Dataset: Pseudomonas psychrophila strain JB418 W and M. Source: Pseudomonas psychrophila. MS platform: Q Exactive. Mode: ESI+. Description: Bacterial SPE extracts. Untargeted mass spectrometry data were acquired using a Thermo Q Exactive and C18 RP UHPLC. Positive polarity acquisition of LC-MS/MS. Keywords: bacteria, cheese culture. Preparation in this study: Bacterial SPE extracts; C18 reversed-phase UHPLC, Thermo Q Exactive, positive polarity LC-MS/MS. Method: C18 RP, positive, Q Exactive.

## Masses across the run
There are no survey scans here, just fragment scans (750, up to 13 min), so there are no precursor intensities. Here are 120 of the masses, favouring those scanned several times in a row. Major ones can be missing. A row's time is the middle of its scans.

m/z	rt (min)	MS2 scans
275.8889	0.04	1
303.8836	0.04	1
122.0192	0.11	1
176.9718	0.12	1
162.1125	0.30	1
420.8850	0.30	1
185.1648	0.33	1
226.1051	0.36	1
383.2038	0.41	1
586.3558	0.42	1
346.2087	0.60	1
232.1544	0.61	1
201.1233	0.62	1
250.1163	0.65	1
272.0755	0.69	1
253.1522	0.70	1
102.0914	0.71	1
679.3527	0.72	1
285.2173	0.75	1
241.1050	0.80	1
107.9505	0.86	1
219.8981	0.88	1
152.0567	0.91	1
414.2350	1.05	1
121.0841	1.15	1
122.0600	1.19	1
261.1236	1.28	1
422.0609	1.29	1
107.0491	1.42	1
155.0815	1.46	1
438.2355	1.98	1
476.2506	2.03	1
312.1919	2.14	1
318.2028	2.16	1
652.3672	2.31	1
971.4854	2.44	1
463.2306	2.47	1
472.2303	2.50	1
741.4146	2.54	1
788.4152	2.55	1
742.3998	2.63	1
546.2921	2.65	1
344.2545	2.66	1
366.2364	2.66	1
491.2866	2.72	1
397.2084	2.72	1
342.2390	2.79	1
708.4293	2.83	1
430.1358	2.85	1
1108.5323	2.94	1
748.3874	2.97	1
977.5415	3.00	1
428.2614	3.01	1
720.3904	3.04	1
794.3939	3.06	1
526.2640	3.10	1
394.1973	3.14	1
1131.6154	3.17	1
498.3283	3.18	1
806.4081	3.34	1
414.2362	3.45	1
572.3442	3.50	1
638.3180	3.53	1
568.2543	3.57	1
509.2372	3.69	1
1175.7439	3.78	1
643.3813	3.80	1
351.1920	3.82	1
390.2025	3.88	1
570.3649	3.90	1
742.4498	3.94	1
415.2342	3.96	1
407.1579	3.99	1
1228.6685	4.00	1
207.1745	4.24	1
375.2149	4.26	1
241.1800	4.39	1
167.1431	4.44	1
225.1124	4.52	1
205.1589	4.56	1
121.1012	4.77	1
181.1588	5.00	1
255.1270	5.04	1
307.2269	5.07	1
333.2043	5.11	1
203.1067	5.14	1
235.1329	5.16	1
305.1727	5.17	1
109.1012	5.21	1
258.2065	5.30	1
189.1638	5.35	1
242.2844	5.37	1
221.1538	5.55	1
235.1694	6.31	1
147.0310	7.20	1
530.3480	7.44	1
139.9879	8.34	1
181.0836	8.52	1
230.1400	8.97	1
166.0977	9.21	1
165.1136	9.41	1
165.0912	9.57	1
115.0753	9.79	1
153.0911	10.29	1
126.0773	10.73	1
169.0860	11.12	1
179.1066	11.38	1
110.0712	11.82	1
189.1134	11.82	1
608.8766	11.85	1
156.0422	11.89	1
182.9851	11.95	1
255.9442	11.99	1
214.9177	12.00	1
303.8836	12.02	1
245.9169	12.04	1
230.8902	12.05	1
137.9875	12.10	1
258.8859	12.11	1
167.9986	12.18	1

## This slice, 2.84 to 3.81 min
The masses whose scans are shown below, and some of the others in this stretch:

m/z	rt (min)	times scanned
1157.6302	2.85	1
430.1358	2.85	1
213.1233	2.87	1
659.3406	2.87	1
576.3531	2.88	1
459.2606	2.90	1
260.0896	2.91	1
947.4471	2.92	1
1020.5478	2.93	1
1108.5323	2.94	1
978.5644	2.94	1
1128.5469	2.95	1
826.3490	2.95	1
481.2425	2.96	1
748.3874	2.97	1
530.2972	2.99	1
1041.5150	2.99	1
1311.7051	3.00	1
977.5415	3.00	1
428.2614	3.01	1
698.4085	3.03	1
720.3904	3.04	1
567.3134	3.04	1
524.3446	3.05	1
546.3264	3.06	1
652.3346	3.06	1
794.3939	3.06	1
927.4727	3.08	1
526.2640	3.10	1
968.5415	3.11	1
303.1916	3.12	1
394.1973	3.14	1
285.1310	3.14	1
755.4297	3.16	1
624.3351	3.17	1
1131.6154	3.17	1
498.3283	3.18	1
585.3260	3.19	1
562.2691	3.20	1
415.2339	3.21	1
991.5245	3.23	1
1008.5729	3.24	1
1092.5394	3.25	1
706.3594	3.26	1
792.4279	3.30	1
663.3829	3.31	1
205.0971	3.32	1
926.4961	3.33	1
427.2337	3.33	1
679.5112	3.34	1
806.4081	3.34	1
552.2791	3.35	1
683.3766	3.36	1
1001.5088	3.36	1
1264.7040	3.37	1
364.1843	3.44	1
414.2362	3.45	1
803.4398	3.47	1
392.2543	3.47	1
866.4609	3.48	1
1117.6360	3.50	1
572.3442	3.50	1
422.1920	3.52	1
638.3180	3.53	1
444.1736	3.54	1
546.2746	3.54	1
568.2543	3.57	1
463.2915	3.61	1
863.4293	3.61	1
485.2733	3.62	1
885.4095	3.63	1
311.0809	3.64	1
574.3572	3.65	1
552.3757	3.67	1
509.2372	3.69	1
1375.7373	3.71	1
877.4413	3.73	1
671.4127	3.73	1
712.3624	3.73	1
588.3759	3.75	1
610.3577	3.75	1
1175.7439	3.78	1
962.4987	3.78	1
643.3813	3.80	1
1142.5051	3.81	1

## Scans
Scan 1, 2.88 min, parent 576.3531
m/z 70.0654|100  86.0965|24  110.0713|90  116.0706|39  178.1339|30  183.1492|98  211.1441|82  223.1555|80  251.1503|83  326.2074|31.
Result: Ion C28H46N7O6+, likely [M+H]+ of C28H45N7O6; structure open. Confidence 0.99.
Annotated peaks:
  m/z 70.0654 C4H8N+
  m/z 86.0965 C5H12N+
  m/z 110.0713 C5H8N3+
  m/z 116.0706 C5H10NO2+
  m/z 178.1339 C10H16N3+
  m/z 183.1492 C10H19N2O+
  m/z 211.1441 C11H19N2O2+
  m/z 223.1555 C11H19N4O+
  m/z 251.1503 C12H19N4O2+
  m/z 326.2074 C16H28N3O4+

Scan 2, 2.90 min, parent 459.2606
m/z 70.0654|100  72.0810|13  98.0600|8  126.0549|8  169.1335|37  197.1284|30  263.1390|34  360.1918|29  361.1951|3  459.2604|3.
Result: Ion C24H35N4O5+, likely [M+H]+ of C24H34N4O5; structure open. Confidence 1.00.
Chance of each structure for C24H34N4O5 [M+H]+:
  0.22 CC(C)C(N)C(=O)N1CCCC1C(=O)N1CCCC1C(=O)NC(Cc1ccccc1)C(=O)O (in silico)
  0.78 none of these
Annotated peaks:
  m/z 70.0654 C4H8N+
  m/z 72.0810 C4H10N+
  m/z 98.0600 C5H8NO+
  m/z 126.0549 C6H8NO2+
  m/z 169.1335 C9H17N2O+
  m/z 197.1284 C10H17N2O2+
  m/z 263.1390 C14H19N2O3+
  m/z 360.1918 C19H26N3O4+
  m/z 459.2604 C24H35N4O5+ (precursor)

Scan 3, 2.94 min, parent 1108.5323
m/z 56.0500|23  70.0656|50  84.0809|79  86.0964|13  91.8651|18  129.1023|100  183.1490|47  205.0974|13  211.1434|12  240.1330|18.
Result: By mass alone: 129.1023 C6H13N2O+, 86.0964 C5H12N+, 84.0809 C5H10N+, 70.0656 C4H8N+.

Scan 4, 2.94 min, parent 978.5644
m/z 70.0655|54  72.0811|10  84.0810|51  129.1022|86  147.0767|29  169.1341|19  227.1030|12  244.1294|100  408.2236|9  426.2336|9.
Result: By mass alone: 169.1341 C9H17N2O+, 147.0767 C5H11N2O3+, 129.1022 C6H13N2O+, 84.0810 C5H10N+, 72.0811 C4H10N+, 70.0655 C4H8N+.

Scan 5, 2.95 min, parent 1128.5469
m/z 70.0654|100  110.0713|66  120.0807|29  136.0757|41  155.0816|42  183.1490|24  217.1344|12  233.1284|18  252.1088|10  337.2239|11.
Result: [M+H]+ of C54H73N13O14; a weak lead is CCC(C)C(NC(=O)C1CCCN1C(=O)CNC(=O)C1CCCN1C(=O)C(Cc1ccccc1)NC(=O)C1CCCN1C(=O)C(N)Cc1ccc(O)cc1)C(=O)NC(Cc1cnc[nH]1)C(=O)NC(CC(N)=O)C(=O)NC(CO)C(=O)O or something close to it. Confidence 0.52.
Annotated peaks:
  m/z 70.0654 C4H8N+
  m/z 110.0713 C5H8N3+
  m/z 120.0807 C8H10N+
  m/z 136.0757 C8H10NO+
  m/z 155.0816 C7H11N2O2+
  m/z 183.1490 C10H19N2O+
  m/z 217.1344 C13H17N2O+
  m/z 233.1284 C13H17N2O2+
  m/z 337.2239 C17H29N4O3+

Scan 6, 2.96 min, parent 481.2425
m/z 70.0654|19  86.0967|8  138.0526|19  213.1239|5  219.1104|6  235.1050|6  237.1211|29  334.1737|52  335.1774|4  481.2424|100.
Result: Comes out with scan 2, and together they fit one molecule, C24H34N4O5, as [M+H]+ there and [M+Na]+ here. So this ion is probably C24H34N4NaO5+.
Chance of each structure for C24H34N4O5 [M+Na]+:
  0.22 CC(C)C(N)C(=O)N1CCCC1C(=O)N1CCCC1C(=O)NC(Cc1ccccc1)C(=O)O (in silico)
  0.78 none of these
Annotated peaks:
  m/z 70.0654 C4H8N+
  m/z 86.0967 C5H12N+
  m/z 138.0526 C5H9NNaO2+
  m/z 213.1239 C10H17N2O3+
  m/z 219.1104 C10H16N2NaO2+
  m/z 235.1050 C10H16N2NaO3+
  m/z 237.1211 C10H18N2NaO3+
  m/z 334.1737 C15H25N3NaO4+
  m/z 481.2424 C24H34N4NaO5+ (precursor)

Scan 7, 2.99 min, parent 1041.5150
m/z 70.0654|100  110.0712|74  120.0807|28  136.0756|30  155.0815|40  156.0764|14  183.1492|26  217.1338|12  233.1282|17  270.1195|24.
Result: [M+H]+ of C51H68N12O12; a weak lead is CCC(C)C(NC(=O)C1CCCN1C(=O)CNC(=O)C1CCCN1C(=O)C(Cc1ccccc1)NC(=O)C1CCCN1C(=O)C(N)Cc1ccc(O)cc1)C(=O)NC(Cc1cnc[nH]1)C(=O)NC(CC(N)=O)C(=O)O or something close to it. Confidence 0.51.
Chance of each structure for C51H68N12O12 [M+H]+:
  0.11 CCC(C)C(NC(=O)C1CCCN1C(=O)CNC(=O)C1CCCN1C(=O)C(Cc1ccccc1)NC(=O)C1CCCN1C(=O)C(N)Cc1ccc(O)cc1)C(=O)NC(Cc1cnc[nH]1)C(=O)NC(CC(N)=O)C(=O)O
  0.89 none of these
Annotated peaks:
  m/z 70.0654 C4H8N+
  m/z 110.0712 C5H8N3+
  m/z 120.0807 C8H10N+
  m/z 136.0756 C8H10NO+
  m/z 155.0815 C7H11N2O2+
  m/z 156.0764 C6H10N3O2+
  m/z 183.1492 C10H19N2O+
  m/z 217.1338 C13H17N2O+
  m/z 233.1282 C13H17N2O2+
  m/z 270.1195 C10H16N5O4+

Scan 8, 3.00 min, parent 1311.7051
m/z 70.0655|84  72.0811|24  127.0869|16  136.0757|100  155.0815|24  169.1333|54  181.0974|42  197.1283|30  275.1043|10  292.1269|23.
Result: By mass alone: 169.1333 C9H17N2O+, 155.0815 C7H11N2O2+, 136.0757 C8H10NO+, 127.0869 C6H11N2O+, 72.0811 C4H10N+, 70.0655 C4H8N+.

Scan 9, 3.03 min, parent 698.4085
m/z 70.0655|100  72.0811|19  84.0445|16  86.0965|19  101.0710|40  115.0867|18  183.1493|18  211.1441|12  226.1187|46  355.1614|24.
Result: Ion C32H56N7O10+, likely [M+H]+ of C32H55N7O10; structure open. Confidence 0.97. Class: Carboxylic acids and derivatives.
Annotated peaks:
  m/z 70.0655 C4H8N+
  m/z 72.0811 C4H10N+
  m/z 84.0445 C4H6NO+
  m/z 86.0965 C5H12N+
  m/z 101.0710 C4H9N2O+
  m/z 115.0867 C5H11N2O+
  m/z 183.1493 C10H19N2O+
  m/z 211.1441 C11H19N2O2+
  m/z 226.1187 C10H16N3O3+
  m/z 355.1614 C15H23N4O6+

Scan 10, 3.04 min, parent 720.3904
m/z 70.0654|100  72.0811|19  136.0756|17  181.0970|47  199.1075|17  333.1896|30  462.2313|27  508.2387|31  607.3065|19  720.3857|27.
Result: Appears at about the same time as scan 9, and together they fit one molecule, C32H55N7O10, as [M+H]+ there and [M+Na]+ here. So this ion is probably C32H55N7NaO10+.
Annotated peaks:
  m/z 70.0654 C4H8N+
  m/z 72.0811 C4H10N+
  m/z 136.0756 C8H10NO+
  m/z 181.0970 C9H13N2O2+
  m/z 199.1075 C9H15N2O3+
  m/z 333.1896 C15H26N4NaO3+
  m/z 508.2387 C21H35N5NaO8+
  m/z 607.3065 C26H44N6NaO9+
  m/z 720.3857 C32H55N7NaO10+ (precursor)

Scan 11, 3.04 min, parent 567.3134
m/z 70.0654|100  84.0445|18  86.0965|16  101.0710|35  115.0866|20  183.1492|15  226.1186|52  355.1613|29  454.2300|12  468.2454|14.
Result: Ion C26H43N6O8+, likely [M+H]+ of C26H42N6O8; structure open. Confidence 0.99. Class: Carboxylic acids and derivatives.
Annotated peaks:
  m/z 70.0654 C4H8N+
  m/z 84.0445 C4H6NO+
  m/z 86.0965 C5H12N+
  m/z 101.0710 C4H9N2O+
  m/z 115.0866 C5H11N2O+
  m/z 183.1492 C10H19N2O+
  m/z 226.1186 C10H16N3O3+
  m/z 355.1613 C15H23N4O6+
  m/z 454.2300 C20H32N5O7+
  m/z 468.2454 C21H34N5O7+

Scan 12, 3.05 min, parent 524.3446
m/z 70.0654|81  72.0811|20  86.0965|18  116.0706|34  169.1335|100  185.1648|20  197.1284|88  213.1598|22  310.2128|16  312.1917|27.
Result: [M+H]+ of C26H45N5O6; a weak lead is CC(C)CC(NC(=O)C(N)C(C)C)C(=O)N1CCCC1C(=O)NC(C(=O)N1CCCC1C(=O)O)C(C)C or something close to it. Confidence 0.61.
Annotated peaks:
  m/z 70.0654 C4H8N+
  m/z 72.0811 C4H10N+
  m/z 86.0965 C5H12N+
  m/z 116.0706 C5H10NO2+
  m/z 169.1335 C9H17N2O+
  m/z 185.1648 C10H21N2O+
  m/z 197.1284 C10H17N2O2+
  m/z 213.1598 C11H21N2O2+
  m/z 310.2128 C16H28N3O3+
  m/z 312.1917 C15H26N3O4+

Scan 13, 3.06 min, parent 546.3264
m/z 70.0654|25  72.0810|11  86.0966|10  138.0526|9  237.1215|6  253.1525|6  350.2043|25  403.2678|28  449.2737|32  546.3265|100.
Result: Elutes with scan 12, and together they fit one molecule, C26H45N5O6, as [M+H]+ there and [M+Na]+ here. So this ion is probably C26H45N5NaO6+.
Chance of each structure for C26H45N5O6 [M+Na]+:
  0.08 CCC(C)C(N)C(=O)NC(C(=O)N1CCCC1C(=O)NC(C(=O)N1CCCC1C(=O)O)C(C)C)C(C)C (in silico)
  0.05 CC(C)CC(NC(=O)C(N)C(C)C)C(=O)N1CCCC1C(=O)NC(C(=O)N1CCCC1C(=O)O)C(C)C
  0.04 CC(C)CC(N)C(=O)NC(C(=O)N1CCCC1C(=O)NC(C(=O)N1CCCC1C(=O)O)C(C)C)C(C)C (in silico)
  0.83 none of these
Annotated peaks:
  m/z 70.0654 C4H8N+
  m/z 72.0810 C4H10N+
  m/z 86.0966 C5H12N+
  m/z 138.0526 C5H9NNaO2+
  m/z 237.1215 C10H18N2NaO3+
  m/z 253.1525 C11H22N2NaO3+
  m/z 403.2678 C20H36N4NaO3+
  m/z 449.2737 C21H38N4NaO5+
  m/z 546.3265 C26H45N5NaO6+ (precursor)

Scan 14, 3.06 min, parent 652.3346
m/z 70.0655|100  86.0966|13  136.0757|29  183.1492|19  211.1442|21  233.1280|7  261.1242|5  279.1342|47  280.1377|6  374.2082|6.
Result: Ion C34H46N5O8+, likely [M+H]+ of C34H45N5O8; structure open. Confidence 1.00.
Chance of each structure for C34H45N5O8 [M+H]+:
  0.45 CC(C)CC(N)C(=O)N1CCCC1C(=O)NC(Cc1ccc(O)cc1)C(=O)N1CCCC1C(=O)NC(Cc1ccc(O)cc1)C(=O)O
  0.05 CCC(C)C(N)C(=O)N1CCCC1C(=O)NC(Cc1ccc(O)cc1)C(=O)N1CCCC1C(=O)NC(Cc1ccc(O)cc1)C(=O)O (in silico)
  0.50 none of these
Annotated peaks:
  m/z 70.0655 C4H8N+
  m/z 86.0966 C5H12N+
  m/z 136.0757 C8H10NO+
  m/z 183.1492 C10H19N2O+
  m/z 211.1442 C11H19N2O2+
  m/z 233.1280 C13H17N2O2+
  m/z 261.1242 C14H17N2O3+
  m/z 279.1342 C14H19N2O4+
  m/z 374.2082 C20H28N3O4+

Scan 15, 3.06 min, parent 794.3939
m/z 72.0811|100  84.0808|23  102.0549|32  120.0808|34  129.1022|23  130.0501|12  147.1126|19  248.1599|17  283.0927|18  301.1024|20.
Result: Ion formula C36H56N7O13+; adduct and structure open. Confidence 0.90. Class: Carboxylic acids and derivatives.
Annotated peaks:
  m/z 72.0811 C4H10N+
  m/z 84.0808 C5H10N+
  m/z 102.0549 C4H8NO2+
  m/z 120.0808 C8H10N+
  m/z 129.1022 C6H13N2O+
  m/z 130.0501 C5H8NO3+
  m/z 147.1126 C6H15N2O2+
  m/z 248.1599 C10H22N3O4+
  m/z 283.0927 C12H15N2O6+
  m/z 301.1024 C12H17N2O7+

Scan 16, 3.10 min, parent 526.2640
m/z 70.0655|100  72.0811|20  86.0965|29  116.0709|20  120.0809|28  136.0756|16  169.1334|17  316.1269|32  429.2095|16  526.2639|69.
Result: By mass alone: 169.1334 C9H17N2O+, 136.0756 C8H10NO+, 120.0809 C8H10N+, 116.0709 C5H10NO2+, 86.0965 C5H12N+, 72.0811 C4H10N+, 70.0655 C4H8N+.

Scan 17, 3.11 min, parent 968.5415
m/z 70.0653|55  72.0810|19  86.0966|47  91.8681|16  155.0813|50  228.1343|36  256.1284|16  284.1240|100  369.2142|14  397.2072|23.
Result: By mass alone: 155.0813 C7H11N2O2+, 86.0966 C5H12N+, 72.0810 C4H10N+, 70.0653 C4H8N+.

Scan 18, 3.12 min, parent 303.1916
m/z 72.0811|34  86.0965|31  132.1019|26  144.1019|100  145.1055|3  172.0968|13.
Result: Ion C14H27N2O5+, likely [M+H]+ of C14H26N2O5; structure open. Confidence 0.96.
Annotated peaks:
  m/z 72.0811 C4H10N+
  m/z 86.0965 C5H12N+
  m/z 132.1019 C6H14NO2+
  m/z 144.1019 C7H14NO2+
  m/z 172.0968 C8H14NO3+

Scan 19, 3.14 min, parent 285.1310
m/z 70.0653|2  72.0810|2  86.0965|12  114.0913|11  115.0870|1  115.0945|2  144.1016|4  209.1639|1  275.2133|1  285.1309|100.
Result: Ranked ion formulas (unconfirmed): C10H17N6O4+ 0.34. By mass alone: 144.1016 C7H14NO2+, 115.0870 C5H11N2O+, 114.0913 C6H12NO+, 86.0965 C5H12N+, 72.0810 C4H10N+, 70.0653 C4H8N+.

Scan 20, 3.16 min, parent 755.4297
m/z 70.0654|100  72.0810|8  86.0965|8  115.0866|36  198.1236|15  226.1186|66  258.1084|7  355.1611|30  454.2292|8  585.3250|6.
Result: Ion C34H59N8O11+, likely [M+H]+ of C34H58N8O11; structure open. Confidence 0.97.
Annotated peaks:
  m/z 70.0654 C4H8N+
  m/z 72.0810 C4H10N+
  m/z 86.0965 C5H12N+
  m/z 115.0866 C5H11N2O+
  m/z 198.1236 C9H16N3O2+
  m/z 226.1186 C10H16N3O3+
  m/z 258.1084 C10H16N3O5+
  m/z 355.1611 C15H23N4O6+
  m/z 585.3250 C26H45N6O9+

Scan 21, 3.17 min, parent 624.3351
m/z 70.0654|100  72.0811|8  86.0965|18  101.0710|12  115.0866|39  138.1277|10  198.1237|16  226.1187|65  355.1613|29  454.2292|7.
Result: Ion C28H46N7O9+, likely [M+H]+ of C28H45N7O9; structure open. Confidence 1.00.
Chance of each structure for C28H45N7O9 [M+H]+:
  0.12 CCC(C)C1NC(=O)CNC(=O)C(C(C)C)NC(=O)C(CCC(=O)O)NC(=O)C(CCC(N)=O)NC(=O)C2CCCN2C1=O (in silico)
  0.88 none of these
Annotated peaks:
  m/z 70.0654 C4H8N+
  m/z 72.0811 C4H10N+
  m/z 86.0965 C5H12N+
  m/z 101.0710 C4H9N2O+
  m/z 115.0866 C5H11N2O+
  m/z 138.1277 C9H16N+
  m/z 198.1237 C9H16N3O2+
  m/z 226.1187 C10H16N3O3+
  m/z 355.1613 C15H23N4O6+
  m/z 454.2292 C20H32N5O7+

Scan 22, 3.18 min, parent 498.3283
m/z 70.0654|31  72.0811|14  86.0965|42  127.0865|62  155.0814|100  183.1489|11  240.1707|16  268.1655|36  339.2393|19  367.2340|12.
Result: Ion C24H44N5O6+, likely [M+H]+ of C24H43N5O6; structure open. Confidence 0.99.
Annotated peaks:
  m/z 70.0654 C4H8N+
  m/z 72.0811 C4H10N+
  m/z 86.0965 C5H12N+
  m/z 127.0865 C6H11N2O+
  m/z 155.0814 C7H11N2O2+
  m/z 183.1489 C10H19N2O+
  m/z 240.1707 C12H22N3O2+
  m/z 268.1655 C13H22N3O3+
  m/z 339.2393 C17H31N4O3+
  m/z 367.2340 C18H31N4O4+

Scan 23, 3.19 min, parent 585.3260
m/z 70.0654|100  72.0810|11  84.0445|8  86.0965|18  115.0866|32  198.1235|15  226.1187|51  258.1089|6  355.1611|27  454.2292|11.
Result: Ion C26H45N6O9+, likely [M+H]+ of C26H44N6O9; structure open. Confidence 1.00.
Annotated peaks:
  m/z 70.0654 C4H8N+
  m/z 72.0810 C4H10N+
  m/z 84.0445 C4H6NO+
  m/z 86.0965 C5H12N+
  m/z 115.0866 C5H11N2O+
  m/z 198.1235 C9H16N3O2+
  m/z 226.1187 C10H16N3O3+
  m/z 258.1089 C10H16N3O5+
  m/z 355.1611 C15H23N4O6+
  m/z 454.2292 C20H32N5O7+

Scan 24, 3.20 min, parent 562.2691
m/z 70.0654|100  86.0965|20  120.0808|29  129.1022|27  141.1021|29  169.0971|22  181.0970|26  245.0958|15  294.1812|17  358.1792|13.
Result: Ion C27H40N5O6S+, likely [M+H]+ of C27H39N5O6S; structure open. Confidence 0.96.
Annotated peaks:
  m/z 70.0654 C4H8N+
  m/z 86.0965 C5H12N+
  m/z 120.0808 C8H10N+
  m/z 129.1022 C6H13N2O+
  m/z 141.1021 C7H13N2O+
  m/z 169.0971 C8H13N2O2+
  m/z 181.0970 C9H13N2O2+
  m/z 294.1812 C15H24N3O3+
  m/z 358.1792 C16H28N3O4S+

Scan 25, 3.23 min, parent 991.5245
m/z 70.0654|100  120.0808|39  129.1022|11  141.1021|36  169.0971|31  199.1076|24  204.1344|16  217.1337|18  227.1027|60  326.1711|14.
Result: Ion formula C49H71N10O12+; adduct and structure open. Confidence 0.92.
Annotated peaks:
  m/z 70.0654 C4H8N+
  m/z 120.0808 C8H10N+
  m/z 129.1022 C6H13N2O+
  m/z 141.1021 C7H13N2O+
  m/z 169.0971 C8H13N2O2+
  m/z 199.1076 C9H15N2O3+
  m/z 204.1344 C8H18N3O3+
  m/z 217.1337 C13H17N2O+
  m/z 227.1027 C10H15N2O4+
  m/z 326.1711 C15H24N3O5+

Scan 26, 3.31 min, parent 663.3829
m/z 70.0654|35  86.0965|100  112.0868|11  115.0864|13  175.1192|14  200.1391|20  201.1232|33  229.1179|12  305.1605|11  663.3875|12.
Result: By mass alone: 115.0864 C5H11N2O+, 112.0868 C5H10N3+, 86.0965 C5H12N+, 70.0654 C4H8N+.

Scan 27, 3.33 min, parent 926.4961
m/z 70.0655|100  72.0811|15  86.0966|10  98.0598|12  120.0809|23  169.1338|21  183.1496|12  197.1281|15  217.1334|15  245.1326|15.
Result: [M+H]+ of C45H67N9O12; a weak lead is CCC(C)C(NC(=O)C(Cc1ccccc1)NC(=O)C1CCCN1C(=O)C1CCCN1C(=O)C(N)C(C)C)C(=O)NC(CCC(N)=O)C(=O)N1CCCC1C(=O)NC(CCC(=O)O)C(=O)O or something close to it. Confidence 0.52.
Chance of each structure for C45H67N9O12 [M+H]+:
  0.15 CCC(C)C(NC(=O)C(Cc1ccccc1)NC(=O)C1CCCN1C(=O)C1CCCN1C(=O)C(N)C(C)C)C(=O)NC(CCC(N)=O)C(=O)N1CCCC1C(=O)NC(CCC(=O)O)C(=O)O
  0.04 CC(C)CC(NC(=O)C(Cc1ccccc1)NC(=O)C1CCCN1C(=O)C1CCCN1C(=O)C(N)C(C)C)C(=O)NC(CCC(N)=O)C(=O)N1CCCC1C(=O)NC(CCC(=O)O)C(=O)O (in silico)
  0.81 none of these
Annotated peaks:
  m/z 70.0655 C4H8N+
  m/z 72.0811 C4H10N+
  m/z 86.0966 C5H12N+
  m/z 98.0598 C5H8NO+
  m/z 120.0809 C8H10N+
  m/z 169.1338 C9H17N2O+
  m/z 183.1496 C10H19N2O+
  m/z 197.1281 C10H17N2O2+
  m/z 217.1334 C13H17N2O+

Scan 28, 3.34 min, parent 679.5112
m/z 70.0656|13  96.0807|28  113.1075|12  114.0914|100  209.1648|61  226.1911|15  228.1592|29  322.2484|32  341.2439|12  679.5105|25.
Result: Ion formula C36H67N6O6+; adduct and structure open. Confidence 0.90. Class: Lactams.
Annotated peaks:
  m/z 70.0656 C4H8N+
  m/z 96.0807 C6H10N+
  m/z 113.1075 C6H13N2+
  m/z 114.0914 C6H12NO+
  m/z 209.1648 C12H21N2O+
  m/z 226.1911 C12H24N3O+
  m/z 228.1592 C12H22NO3+
  m/z 322.2484 C18H32N3O2+
  m/z 679.5105 C36H67N6O6+ (precursor)

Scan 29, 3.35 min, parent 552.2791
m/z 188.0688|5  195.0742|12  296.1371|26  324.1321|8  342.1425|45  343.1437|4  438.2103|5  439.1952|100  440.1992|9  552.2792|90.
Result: Ion C27H39N5NaO6+, likely [M+Na]+ of C27H39N5O6; structure open. Confidence 0.97.
Chance of each structure for C27H39N5O6 [M+Na]+:
  0.48 CCC(C)C(NC(=O)C1CCCN1C(=O)C(Cc1ccccc1)NC(=O)C1CCCN1C(=O)CN)C(=O)O
  0.11 CC(C)CC(NC(=O)C1CCCN1C(=O)C(Cc1ccccc1)NC(=O)C1CCCN1C(=O)CN)C(=O)O
  0.41 none of these
Annotated peaks:
  m/z 188.0688 C9H11NNaO2+
  m/z 195.0742 C7H12N2NaO3+
  m/z 296.1371 C15H19N3NaO2+
  m/z 324.1321 C16H19N3NaO3+
  m/z 342.1425 C16H21N3NaO4+
  m/z 438.2103 C21H29N5NaO4+
  m/z 439.1952 C21H28N4NaO5+
  m/z 552.2792 C27H39N5NaO6+ (precursor)

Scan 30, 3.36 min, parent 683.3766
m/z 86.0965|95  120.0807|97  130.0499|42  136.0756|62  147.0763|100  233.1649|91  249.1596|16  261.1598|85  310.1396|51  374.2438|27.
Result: Ion C35H51N6O8+, likely [M+H]+ of C35H50N6O8; structure open. Confidence 1.00.
Annotated peaks:
  m/z 86.0965 C5H12N+
  m/z 120.0807 C8H10N+
  m/z 130.0499 C5H8NO3+
  m/z 136.0756 C8H10NO+
  m/z 147.0763 C5H11N2O3+
  m/z 233.1649 C14H21N2O+
  m/z 249.1596 C14H21N2O2+
  m/z 261.1598 C15H21N2O2+
  m/z 310.1396 C14H20N3O5+
  m/z 374.2438 C21H32N3O3+

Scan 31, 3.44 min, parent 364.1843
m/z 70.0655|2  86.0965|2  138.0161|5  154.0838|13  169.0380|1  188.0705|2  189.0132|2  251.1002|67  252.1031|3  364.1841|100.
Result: Ion C16H27N3NaO5+, likely [M+Na]+ of C16H27N3O5; structure open. Confidence 0.97.
Annotated peaks:
  m/z 138.0161 C4H5NNaO3+
  m/z 154.0838 C6H13NNaO2+
  m/z 251.1002 C10H16N2NaO4+
  m/z 364.1841 C16H27N3NaO5+ (precursor)

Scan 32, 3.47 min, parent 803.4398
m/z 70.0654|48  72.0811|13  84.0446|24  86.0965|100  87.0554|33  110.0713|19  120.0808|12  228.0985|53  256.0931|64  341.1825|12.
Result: By mass alone: 120.0808 C8H10N+, 110.0713 C5H8N3+, 87.0554 C3H7N2O+, 86.0965 C5H12N+, 84.0446 C4H6NO+, 72.0811 C4H10N+, 70.0654 C4H8N+.

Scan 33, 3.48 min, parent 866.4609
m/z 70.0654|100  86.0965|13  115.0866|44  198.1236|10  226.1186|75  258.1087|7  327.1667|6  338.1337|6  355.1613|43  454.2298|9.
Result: Ion formula C39H64N9O13+; adduct and structure open. Confidence 0.93.
Annotated peaks:
  m/z 70.0654 C4H8N+
  m/z 86.0965 C5H12N+
  m/z 115.0866 C5H11N2O+
  m/z 198.1236 C9H16N3O2+
  m/z 226.1186 C10H16N3O3+
  m/z 258.1087 C10H16N3O5+
  m/z 327.1667 C14H23N4O5+
  m/z 355.1613 C15H23N4O6+

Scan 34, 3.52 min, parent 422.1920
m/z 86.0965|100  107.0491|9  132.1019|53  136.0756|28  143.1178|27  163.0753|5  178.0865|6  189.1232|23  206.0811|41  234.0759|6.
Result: Ion C20H28N3O7+, likely [M+H]+ of C20H27N3O7; structure open. Confidence 0.99.
Annotated peaks:
  m/z 86.0965 C5H12N+
  m/z 107.0491 C7H7O+
  m/z 132.1019 C6H14NO2+
  m/z 136.0756 C8H10NO+
  m/z 143.1178 C7H15N2O+
  m/z 163.0753 C10H11O2+
  m/z 178.0865 C10H12NO2+
  m/z 189.1232 C8H17N2O3+
  m/z 206.0811 C11H12NO3+
  m/z 234.0759 C12H12NO4+

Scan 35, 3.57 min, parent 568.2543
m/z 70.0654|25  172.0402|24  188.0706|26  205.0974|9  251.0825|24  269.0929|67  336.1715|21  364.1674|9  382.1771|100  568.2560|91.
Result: Best ion formula, uncertain: C27H39N5NaO5S+. Confidence 0.54.
Annotated peaks:
  m/z 70.0654 C4H8N+
  m/z 205.0974 C11H13N2O2+
  m/z 568.2560 C27H39N5NaO5S+ (precursor)

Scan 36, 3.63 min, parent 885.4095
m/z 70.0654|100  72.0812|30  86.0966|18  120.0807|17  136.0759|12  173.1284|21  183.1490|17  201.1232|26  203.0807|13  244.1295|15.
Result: Ion C43H58N8NaO11+, likely [M+Na]+ of C43H58N8O11; structure open. Another ion of the same compound would help confirm this. Confidence 0.74.
Annotated peaks:
  m/z 70.0654 C4H8N+
  m/z 72.0812 C4H10N+
  m/z 86.0966 C5H12N+
  m/z 120.0807 C8H10N+
  m/z 136.0759 C8H10NO+
  m/z 173.1284 C8H17N2O2+
  m/z 183.1490 C10H19N2O+
  m/z 201.1232 C9H17N2O3+
  m/z 203.0807 C11H11N2O2+
  m/z 244.1295 C10H18N3O4+

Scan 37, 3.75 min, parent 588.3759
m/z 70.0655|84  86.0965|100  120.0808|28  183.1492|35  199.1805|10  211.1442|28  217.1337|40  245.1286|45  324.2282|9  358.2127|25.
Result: [M+H]+ of C31H49N5O6; a weak lead is CCC(C)C(NC(=O)C1CCCN1C(=O)C(N)Cc1ccccc1)C(=O)NC(CC(C)C)C(=O)NC(C(=O)O)C(C)C or something close to it. Confidence 0.53.
Annotated peaks:
  m/z 70.0655 C4H8N+
  m/z 86.0965 C5H12N+
  m/z 120.0808 C8H10N+
  m/z 183.1492 C10H19N2O+
  m/z 199.1805 C11H23N2O+
  m/z 211.1442 C11H19N2O2+
  m/z 217.1337 C13H17N2O+
  m/z 245.1286 C14H17N2O2+
  m/z 324.2282 C17H30N3O3+
  m/z 358.2127 C20H28N3O3+

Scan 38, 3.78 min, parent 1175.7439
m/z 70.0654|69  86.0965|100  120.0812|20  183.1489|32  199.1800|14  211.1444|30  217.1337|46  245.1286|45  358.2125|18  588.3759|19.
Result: Appears at about the same time as scan 37, and together they fit one molecule, C31H49N5O6, as [M+H]+ there and [2M+H]+ here. The ion is then C62H99N10O12+.
Annotated peaks:
  m/z 70.0654 C4H8N+
  m/z 86.0965 C5H12N+
  m/z 120.0812 C8H10N+
  m/z 183.1489 C10H19N2O+
  m/z 199.1800 C11H23N2O+
  m/z 211.1444 C11H19N2O2+
  m/z 217.1337 C13H17N2O+
  m/z 245.1286 C14H17N2O2+
  m/z 358.2125 C20H28N3O3+

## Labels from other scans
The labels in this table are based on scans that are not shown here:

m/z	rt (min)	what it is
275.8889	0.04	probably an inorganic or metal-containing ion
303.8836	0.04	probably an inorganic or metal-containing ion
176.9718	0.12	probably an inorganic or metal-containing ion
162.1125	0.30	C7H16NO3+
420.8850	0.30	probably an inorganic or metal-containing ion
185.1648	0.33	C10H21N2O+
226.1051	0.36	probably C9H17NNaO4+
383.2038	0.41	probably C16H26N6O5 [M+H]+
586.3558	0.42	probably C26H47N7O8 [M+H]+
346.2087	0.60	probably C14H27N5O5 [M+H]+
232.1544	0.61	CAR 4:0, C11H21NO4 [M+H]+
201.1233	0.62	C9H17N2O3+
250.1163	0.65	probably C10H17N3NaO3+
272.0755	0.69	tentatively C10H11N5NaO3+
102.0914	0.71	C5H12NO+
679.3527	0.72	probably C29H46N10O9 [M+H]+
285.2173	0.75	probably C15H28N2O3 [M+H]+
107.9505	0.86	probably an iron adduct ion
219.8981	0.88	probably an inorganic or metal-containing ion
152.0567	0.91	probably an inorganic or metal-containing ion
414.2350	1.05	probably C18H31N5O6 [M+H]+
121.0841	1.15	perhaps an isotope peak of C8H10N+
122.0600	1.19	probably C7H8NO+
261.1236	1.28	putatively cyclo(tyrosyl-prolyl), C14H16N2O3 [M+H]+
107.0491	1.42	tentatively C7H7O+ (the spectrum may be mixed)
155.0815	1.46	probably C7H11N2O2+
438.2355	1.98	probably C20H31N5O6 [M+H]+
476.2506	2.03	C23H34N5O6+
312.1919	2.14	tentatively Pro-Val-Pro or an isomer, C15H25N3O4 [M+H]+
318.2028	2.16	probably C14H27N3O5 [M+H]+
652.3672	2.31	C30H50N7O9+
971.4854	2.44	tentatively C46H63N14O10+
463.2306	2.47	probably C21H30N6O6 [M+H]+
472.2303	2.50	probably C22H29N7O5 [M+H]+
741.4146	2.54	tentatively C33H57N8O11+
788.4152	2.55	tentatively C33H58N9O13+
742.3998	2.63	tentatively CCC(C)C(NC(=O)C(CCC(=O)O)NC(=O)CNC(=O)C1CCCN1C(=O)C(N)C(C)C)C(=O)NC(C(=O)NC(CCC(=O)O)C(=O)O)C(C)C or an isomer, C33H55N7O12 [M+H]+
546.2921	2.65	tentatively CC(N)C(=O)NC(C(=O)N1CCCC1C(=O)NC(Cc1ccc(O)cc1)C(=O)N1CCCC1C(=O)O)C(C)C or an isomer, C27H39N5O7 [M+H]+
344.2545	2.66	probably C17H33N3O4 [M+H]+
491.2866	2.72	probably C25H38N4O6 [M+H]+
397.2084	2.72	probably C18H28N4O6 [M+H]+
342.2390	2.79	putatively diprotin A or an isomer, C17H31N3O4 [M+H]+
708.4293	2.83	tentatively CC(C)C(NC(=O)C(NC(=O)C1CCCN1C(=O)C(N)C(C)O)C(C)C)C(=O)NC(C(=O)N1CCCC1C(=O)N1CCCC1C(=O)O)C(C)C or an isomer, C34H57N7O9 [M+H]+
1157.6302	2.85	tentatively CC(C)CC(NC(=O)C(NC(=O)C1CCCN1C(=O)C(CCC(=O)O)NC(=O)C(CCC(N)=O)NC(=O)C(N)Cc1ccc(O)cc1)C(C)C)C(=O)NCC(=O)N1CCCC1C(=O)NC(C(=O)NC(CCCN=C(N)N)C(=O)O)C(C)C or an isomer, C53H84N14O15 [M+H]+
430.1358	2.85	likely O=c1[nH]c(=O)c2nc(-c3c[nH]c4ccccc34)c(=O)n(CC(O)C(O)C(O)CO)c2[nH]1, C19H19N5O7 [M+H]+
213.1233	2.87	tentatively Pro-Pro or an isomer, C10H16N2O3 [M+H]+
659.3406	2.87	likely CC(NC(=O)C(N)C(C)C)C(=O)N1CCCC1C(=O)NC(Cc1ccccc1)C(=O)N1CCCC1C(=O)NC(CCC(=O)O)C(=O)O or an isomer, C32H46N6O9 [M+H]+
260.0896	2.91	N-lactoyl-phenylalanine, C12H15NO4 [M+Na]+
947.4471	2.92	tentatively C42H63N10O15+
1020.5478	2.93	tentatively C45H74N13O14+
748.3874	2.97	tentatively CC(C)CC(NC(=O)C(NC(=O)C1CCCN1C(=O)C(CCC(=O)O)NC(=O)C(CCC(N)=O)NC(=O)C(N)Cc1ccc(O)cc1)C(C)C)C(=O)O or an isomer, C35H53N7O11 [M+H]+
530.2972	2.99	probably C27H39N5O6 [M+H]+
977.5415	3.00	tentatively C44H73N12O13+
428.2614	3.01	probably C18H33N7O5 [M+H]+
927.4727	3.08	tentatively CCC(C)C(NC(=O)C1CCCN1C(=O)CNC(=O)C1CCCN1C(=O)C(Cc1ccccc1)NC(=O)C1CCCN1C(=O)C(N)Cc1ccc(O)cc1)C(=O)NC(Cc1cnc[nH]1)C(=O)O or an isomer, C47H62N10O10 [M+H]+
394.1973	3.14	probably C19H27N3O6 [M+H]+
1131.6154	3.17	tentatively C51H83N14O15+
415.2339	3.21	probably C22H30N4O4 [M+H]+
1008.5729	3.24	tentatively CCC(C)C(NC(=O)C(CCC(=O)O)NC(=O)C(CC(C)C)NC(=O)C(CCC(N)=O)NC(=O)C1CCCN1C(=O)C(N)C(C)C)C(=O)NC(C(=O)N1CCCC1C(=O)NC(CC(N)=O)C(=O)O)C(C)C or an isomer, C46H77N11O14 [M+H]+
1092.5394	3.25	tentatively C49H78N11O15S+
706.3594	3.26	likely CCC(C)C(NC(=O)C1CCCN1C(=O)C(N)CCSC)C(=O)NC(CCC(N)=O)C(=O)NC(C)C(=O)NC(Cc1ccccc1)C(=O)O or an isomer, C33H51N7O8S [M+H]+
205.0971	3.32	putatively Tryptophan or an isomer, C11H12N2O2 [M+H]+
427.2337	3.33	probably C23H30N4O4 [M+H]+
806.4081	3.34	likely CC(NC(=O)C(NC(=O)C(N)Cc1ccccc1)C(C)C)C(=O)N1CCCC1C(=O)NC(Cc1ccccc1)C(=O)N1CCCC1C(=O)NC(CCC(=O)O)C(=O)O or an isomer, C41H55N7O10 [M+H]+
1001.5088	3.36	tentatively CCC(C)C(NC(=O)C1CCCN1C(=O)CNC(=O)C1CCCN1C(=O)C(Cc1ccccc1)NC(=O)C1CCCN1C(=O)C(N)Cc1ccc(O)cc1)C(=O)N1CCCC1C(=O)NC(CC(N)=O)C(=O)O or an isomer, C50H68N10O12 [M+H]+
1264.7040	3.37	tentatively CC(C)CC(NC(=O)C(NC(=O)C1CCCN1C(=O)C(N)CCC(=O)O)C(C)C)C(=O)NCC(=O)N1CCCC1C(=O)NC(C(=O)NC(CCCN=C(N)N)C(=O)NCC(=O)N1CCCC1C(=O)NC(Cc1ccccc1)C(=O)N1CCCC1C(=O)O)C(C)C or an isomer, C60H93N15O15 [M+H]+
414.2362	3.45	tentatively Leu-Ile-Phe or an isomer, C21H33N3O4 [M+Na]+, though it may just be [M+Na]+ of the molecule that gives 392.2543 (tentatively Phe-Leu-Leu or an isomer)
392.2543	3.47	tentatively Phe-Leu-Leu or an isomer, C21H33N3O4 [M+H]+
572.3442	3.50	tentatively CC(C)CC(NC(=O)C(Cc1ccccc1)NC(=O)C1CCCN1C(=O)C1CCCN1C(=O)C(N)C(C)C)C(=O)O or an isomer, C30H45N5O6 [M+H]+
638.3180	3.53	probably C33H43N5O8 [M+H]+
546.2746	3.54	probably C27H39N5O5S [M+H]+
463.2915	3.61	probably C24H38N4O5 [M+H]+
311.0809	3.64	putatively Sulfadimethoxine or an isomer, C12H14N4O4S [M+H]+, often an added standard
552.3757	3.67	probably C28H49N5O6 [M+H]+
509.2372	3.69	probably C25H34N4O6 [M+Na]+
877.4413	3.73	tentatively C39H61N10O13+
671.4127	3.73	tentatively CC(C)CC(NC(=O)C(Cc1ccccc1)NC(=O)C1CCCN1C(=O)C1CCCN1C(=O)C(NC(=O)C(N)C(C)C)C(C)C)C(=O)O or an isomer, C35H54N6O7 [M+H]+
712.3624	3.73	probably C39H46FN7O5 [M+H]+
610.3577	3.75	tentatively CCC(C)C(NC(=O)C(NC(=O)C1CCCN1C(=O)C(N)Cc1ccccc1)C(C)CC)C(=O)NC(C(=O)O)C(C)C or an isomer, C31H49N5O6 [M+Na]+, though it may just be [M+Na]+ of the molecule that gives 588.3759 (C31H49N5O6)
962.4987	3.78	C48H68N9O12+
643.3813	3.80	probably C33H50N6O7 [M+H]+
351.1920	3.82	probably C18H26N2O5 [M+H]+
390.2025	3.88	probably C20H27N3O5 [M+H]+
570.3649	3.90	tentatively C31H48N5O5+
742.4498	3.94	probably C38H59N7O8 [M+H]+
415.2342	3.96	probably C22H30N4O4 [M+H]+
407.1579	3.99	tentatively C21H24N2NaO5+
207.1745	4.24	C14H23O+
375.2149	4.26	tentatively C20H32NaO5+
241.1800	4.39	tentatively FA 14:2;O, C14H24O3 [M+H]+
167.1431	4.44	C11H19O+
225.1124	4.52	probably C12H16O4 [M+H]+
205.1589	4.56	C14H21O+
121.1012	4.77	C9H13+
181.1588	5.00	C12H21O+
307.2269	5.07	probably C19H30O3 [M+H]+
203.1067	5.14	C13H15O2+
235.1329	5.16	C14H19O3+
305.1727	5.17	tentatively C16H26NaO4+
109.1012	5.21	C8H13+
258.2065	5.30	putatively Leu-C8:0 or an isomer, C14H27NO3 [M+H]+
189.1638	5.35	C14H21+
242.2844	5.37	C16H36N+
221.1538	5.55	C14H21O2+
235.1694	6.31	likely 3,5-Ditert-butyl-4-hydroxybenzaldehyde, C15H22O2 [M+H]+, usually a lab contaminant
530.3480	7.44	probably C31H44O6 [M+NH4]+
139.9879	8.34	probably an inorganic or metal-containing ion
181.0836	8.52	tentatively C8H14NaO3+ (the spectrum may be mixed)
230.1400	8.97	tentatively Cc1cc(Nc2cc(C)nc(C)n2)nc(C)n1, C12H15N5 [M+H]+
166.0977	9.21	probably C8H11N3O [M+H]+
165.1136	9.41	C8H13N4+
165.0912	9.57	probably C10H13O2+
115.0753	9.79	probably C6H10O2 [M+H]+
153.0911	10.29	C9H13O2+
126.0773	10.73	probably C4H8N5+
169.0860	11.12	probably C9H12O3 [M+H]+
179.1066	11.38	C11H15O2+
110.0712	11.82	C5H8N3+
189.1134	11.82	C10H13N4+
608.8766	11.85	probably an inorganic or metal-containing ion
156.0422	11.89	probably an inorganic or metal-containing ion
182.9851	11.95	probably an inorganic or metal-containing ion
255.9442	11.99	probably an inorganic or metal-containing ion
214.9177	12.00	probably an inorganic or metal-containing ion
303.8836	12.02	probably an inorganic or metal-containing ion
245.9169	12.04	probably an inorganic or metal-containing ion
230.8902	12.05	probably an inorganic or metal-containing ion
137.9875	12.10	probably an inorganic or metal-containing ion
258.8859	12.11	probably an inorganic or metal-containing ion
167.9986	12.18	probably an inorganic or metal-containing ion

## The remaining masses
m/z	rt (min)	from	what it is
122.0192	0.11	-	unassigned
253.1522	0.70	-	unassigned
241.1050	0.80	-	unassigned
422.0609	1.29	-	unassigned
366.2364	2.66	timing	probably [M+Na]+ of the molecule that gives 344.2545 (C17H33N3O4)
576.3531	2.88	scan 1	probably C28H45N7O6 [M+H]+
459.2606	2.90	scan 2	probably C24H34N4O5 [M+H]+
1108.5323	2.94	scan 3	unassigned
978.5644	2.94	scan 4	unassigned
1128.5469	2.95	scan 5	tentatively CCC(C)C(NC(=O)C1CCCN1C(=O)CNC(=O)C1CCCN1C(=O)C(Cc1ccccc1)NC(=O)C1CCCN1C(=O)C(N)Cc1ccc(O)cc1)C(=O)NC(Cc1cnc[nH]1)C(=O)NC(CC(N)=O)C(=O)NC(CO)C(=O)O or an isomer, C54H73N13O14 [M+H]+
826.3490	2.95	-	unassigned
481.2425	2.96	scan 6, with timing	probably [M+Na]+ of the molecule that gives 459.2606 (C24H34N4O5)
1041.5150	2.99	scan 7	tentatively CCC(C)C(NC(=O)C1CCCN1C(=O)CNC(=O)C1CCCN1C(=O)C(Cc1ccccc1)NC(=O)C1CCCN1C(=O)C(N)Cc1ccc(O)cc1)C(=O)NC(Cc1cnc[nH]1)C(=O)NC(CC(N)=O)C(=O)O or an isomer, C51H68N12O12 [M+H]+
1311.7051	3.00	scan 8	unassigned
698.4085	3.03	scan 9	probably C32H55N7O10 [M+H]+
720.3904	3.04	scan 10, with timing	probably [M+Na]+ of the molecule that gives 698.4085 (C32H55N7O10)
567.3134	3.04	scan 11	probably C26H42N6O8 [M+H]+
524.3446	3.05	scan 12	tentatively CC(C)CC(NC(=O)C(N)C(C)C)C(=O)N1CCCC1C(=O)NC(C(=O)N1CCCC1C(=O)O)C(C)C or an isomer, C26H45N5O6 [M+H]+
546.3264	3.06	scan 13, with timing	probably [M+Na]+ of the molecule that gives 524.3446 (C26H45N5O6)
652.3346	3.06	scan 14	probably C34H45N5O8 [M+H]+
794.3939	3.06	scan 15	C36H56N7O13+
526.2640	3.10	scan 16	unassigned
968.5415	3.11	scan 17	unassigned
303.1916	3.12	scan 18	probably C14H26N2O5 [M+H]+
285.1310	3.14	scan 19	unassigned
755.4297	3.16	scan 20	probably C34H58N8O11 [M+H]+
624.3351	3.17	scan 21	probably C28H45N7O9 [M+H]+
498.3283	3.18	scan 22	probably C24H43N5O6 [M+H]+
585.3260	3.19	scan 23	probably C26H44N6O9 [M+H]+
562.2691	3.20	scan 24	probably C27H39N5O6S [M+H]+
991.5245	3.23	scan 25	C49H71N10O12+
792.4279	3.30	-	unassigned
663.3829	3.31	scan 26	unassigned
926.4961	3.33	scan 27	tentatively CCC(C)C(NC(=O)C(Cc1ccccc1)NC(=O)C1CCCN1C(=O)C1CCCN1C(=O)C(N)C(C)C)C(=O)NC(CCC(N)=O)C(=O)N1CCCC1C(=O)NC(CCC(=O)O)C(=O)O or an isomer, C45H67N9O12 [M+H]+
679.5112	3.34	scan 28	C36H67N6O6+
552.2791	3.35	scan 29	probably C27H39N5O6 [M+Na]+
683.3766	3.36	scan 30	probably C35H50N6O8 [M+H]+
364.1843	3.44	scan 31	probably C16H27N3O5 [M+Na]+
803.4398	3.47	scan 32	unassigned
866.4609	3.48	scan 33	C39H64N9O13+
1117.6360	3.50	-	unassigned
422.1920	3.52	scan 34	probably C20H27N3O7 [M+H]+
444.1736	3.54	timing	probably [M+Na]+ of the molecule that gives 422.1920 (C20H27N3O7)
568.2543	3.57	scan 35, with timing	probably [M+Na]+ of the molecule that gives 546.2746 (C27H39N5O5S)
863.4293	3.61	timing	probably [M+H]+ of the molecule that gives 885.4095 (C43H58N8O11)
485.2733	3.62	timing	probably [M+Na]+ of the molecule that gives 463.2915 (C24H38N4O5)
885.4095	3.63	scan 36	probably C43H58N8O11 [M+Na]+
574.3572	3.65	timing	probably [M+Na]+ of the molecule that gives 552.3757 (C28H49N5O6)
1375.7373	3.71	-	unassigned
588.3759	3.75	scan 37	tentatively CCC(C)C(NC(=O)C1CCCN1C(=O)C(N)Cc1ccccc1)C(=O)NC(CC(C)C)C(=O)NC(C(=O)O)C(C)C or an isomer, C31H49N5O6 [M+H]+
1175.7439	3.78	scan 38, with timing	probably [2M+H]+ of the molecule that gives 588.3759 (C31H49N5O6)
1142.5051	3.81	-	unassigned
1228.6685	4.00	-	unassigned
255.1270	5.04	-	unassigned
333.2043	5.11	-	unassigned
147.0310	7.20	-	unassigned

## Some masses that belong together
- At 2.66 min, 2 masses probably come from one molecule, C17H33N3O4: 344.2545 [M+H]+ and 366.2364 [M+Na]+.
- At 2.90 min, 2 masses probably come from one molecule, C24H34N4O5: 459.2606 [M+H]+ and 481.2425 [M+Na]+.
- At 3.03 min, 2 masses probably come from one molecule, C32H55N7O10: 698.4085 [M+H]+ and 720.3904 [M+Na]+.
- At 3.05 min, 2 masses probably come from one molecule, tentatively CC(C)CC(NC(=O)C(N)C(C)C)C(=O)N1CCCC1C(=O)NC(C(=O)N1CCCC1C(=O)O)C(C)C or an isomer (C26H45N5O6): 524.3446 [M+H]+ and 546.3264 [M+Na]+.
- At 3.52 min, 2 masses probably come from one molecule, C20H27N3O7: 422.1920 [M+H]+ and 444.1736 [M+Na]+.
- At 3.54 min, 2 masses probably come from one molecule, C27H39N5O5S: 546.2746 [M+H]+ and 568.2543 [M+Na]+.
- At 3.61 min, 2 masses probably come from one molecule, C24H38N4O5: 463.2915 [M+H]+ and 485.2733 [M+Na]+.
- At 3.63 min, 2 masses probably come from one molecule, C43H58N8O11: 885.4095 [M+Na]+ and 863.4293 [M+H]+.
- At 3.67 min, 2 masses probably come from one molecule, C28H49N5O6: 552.3757 [M+H]+ and 574.3572 [M+Na]+.
- At 3.75 min, 2 masses probably come from one molecule, tentatively CCC(C)C(NC(=O)C1CCCN1C(=O)C(N)Cc1ccccc1)C(=O)NC(CC(C)C)C(=O)NC(C(=O)O)C(C)C or an isomer (C31H49N5O6): 588.3759 [M+H]+ and 1175.7439 [2M+H]+.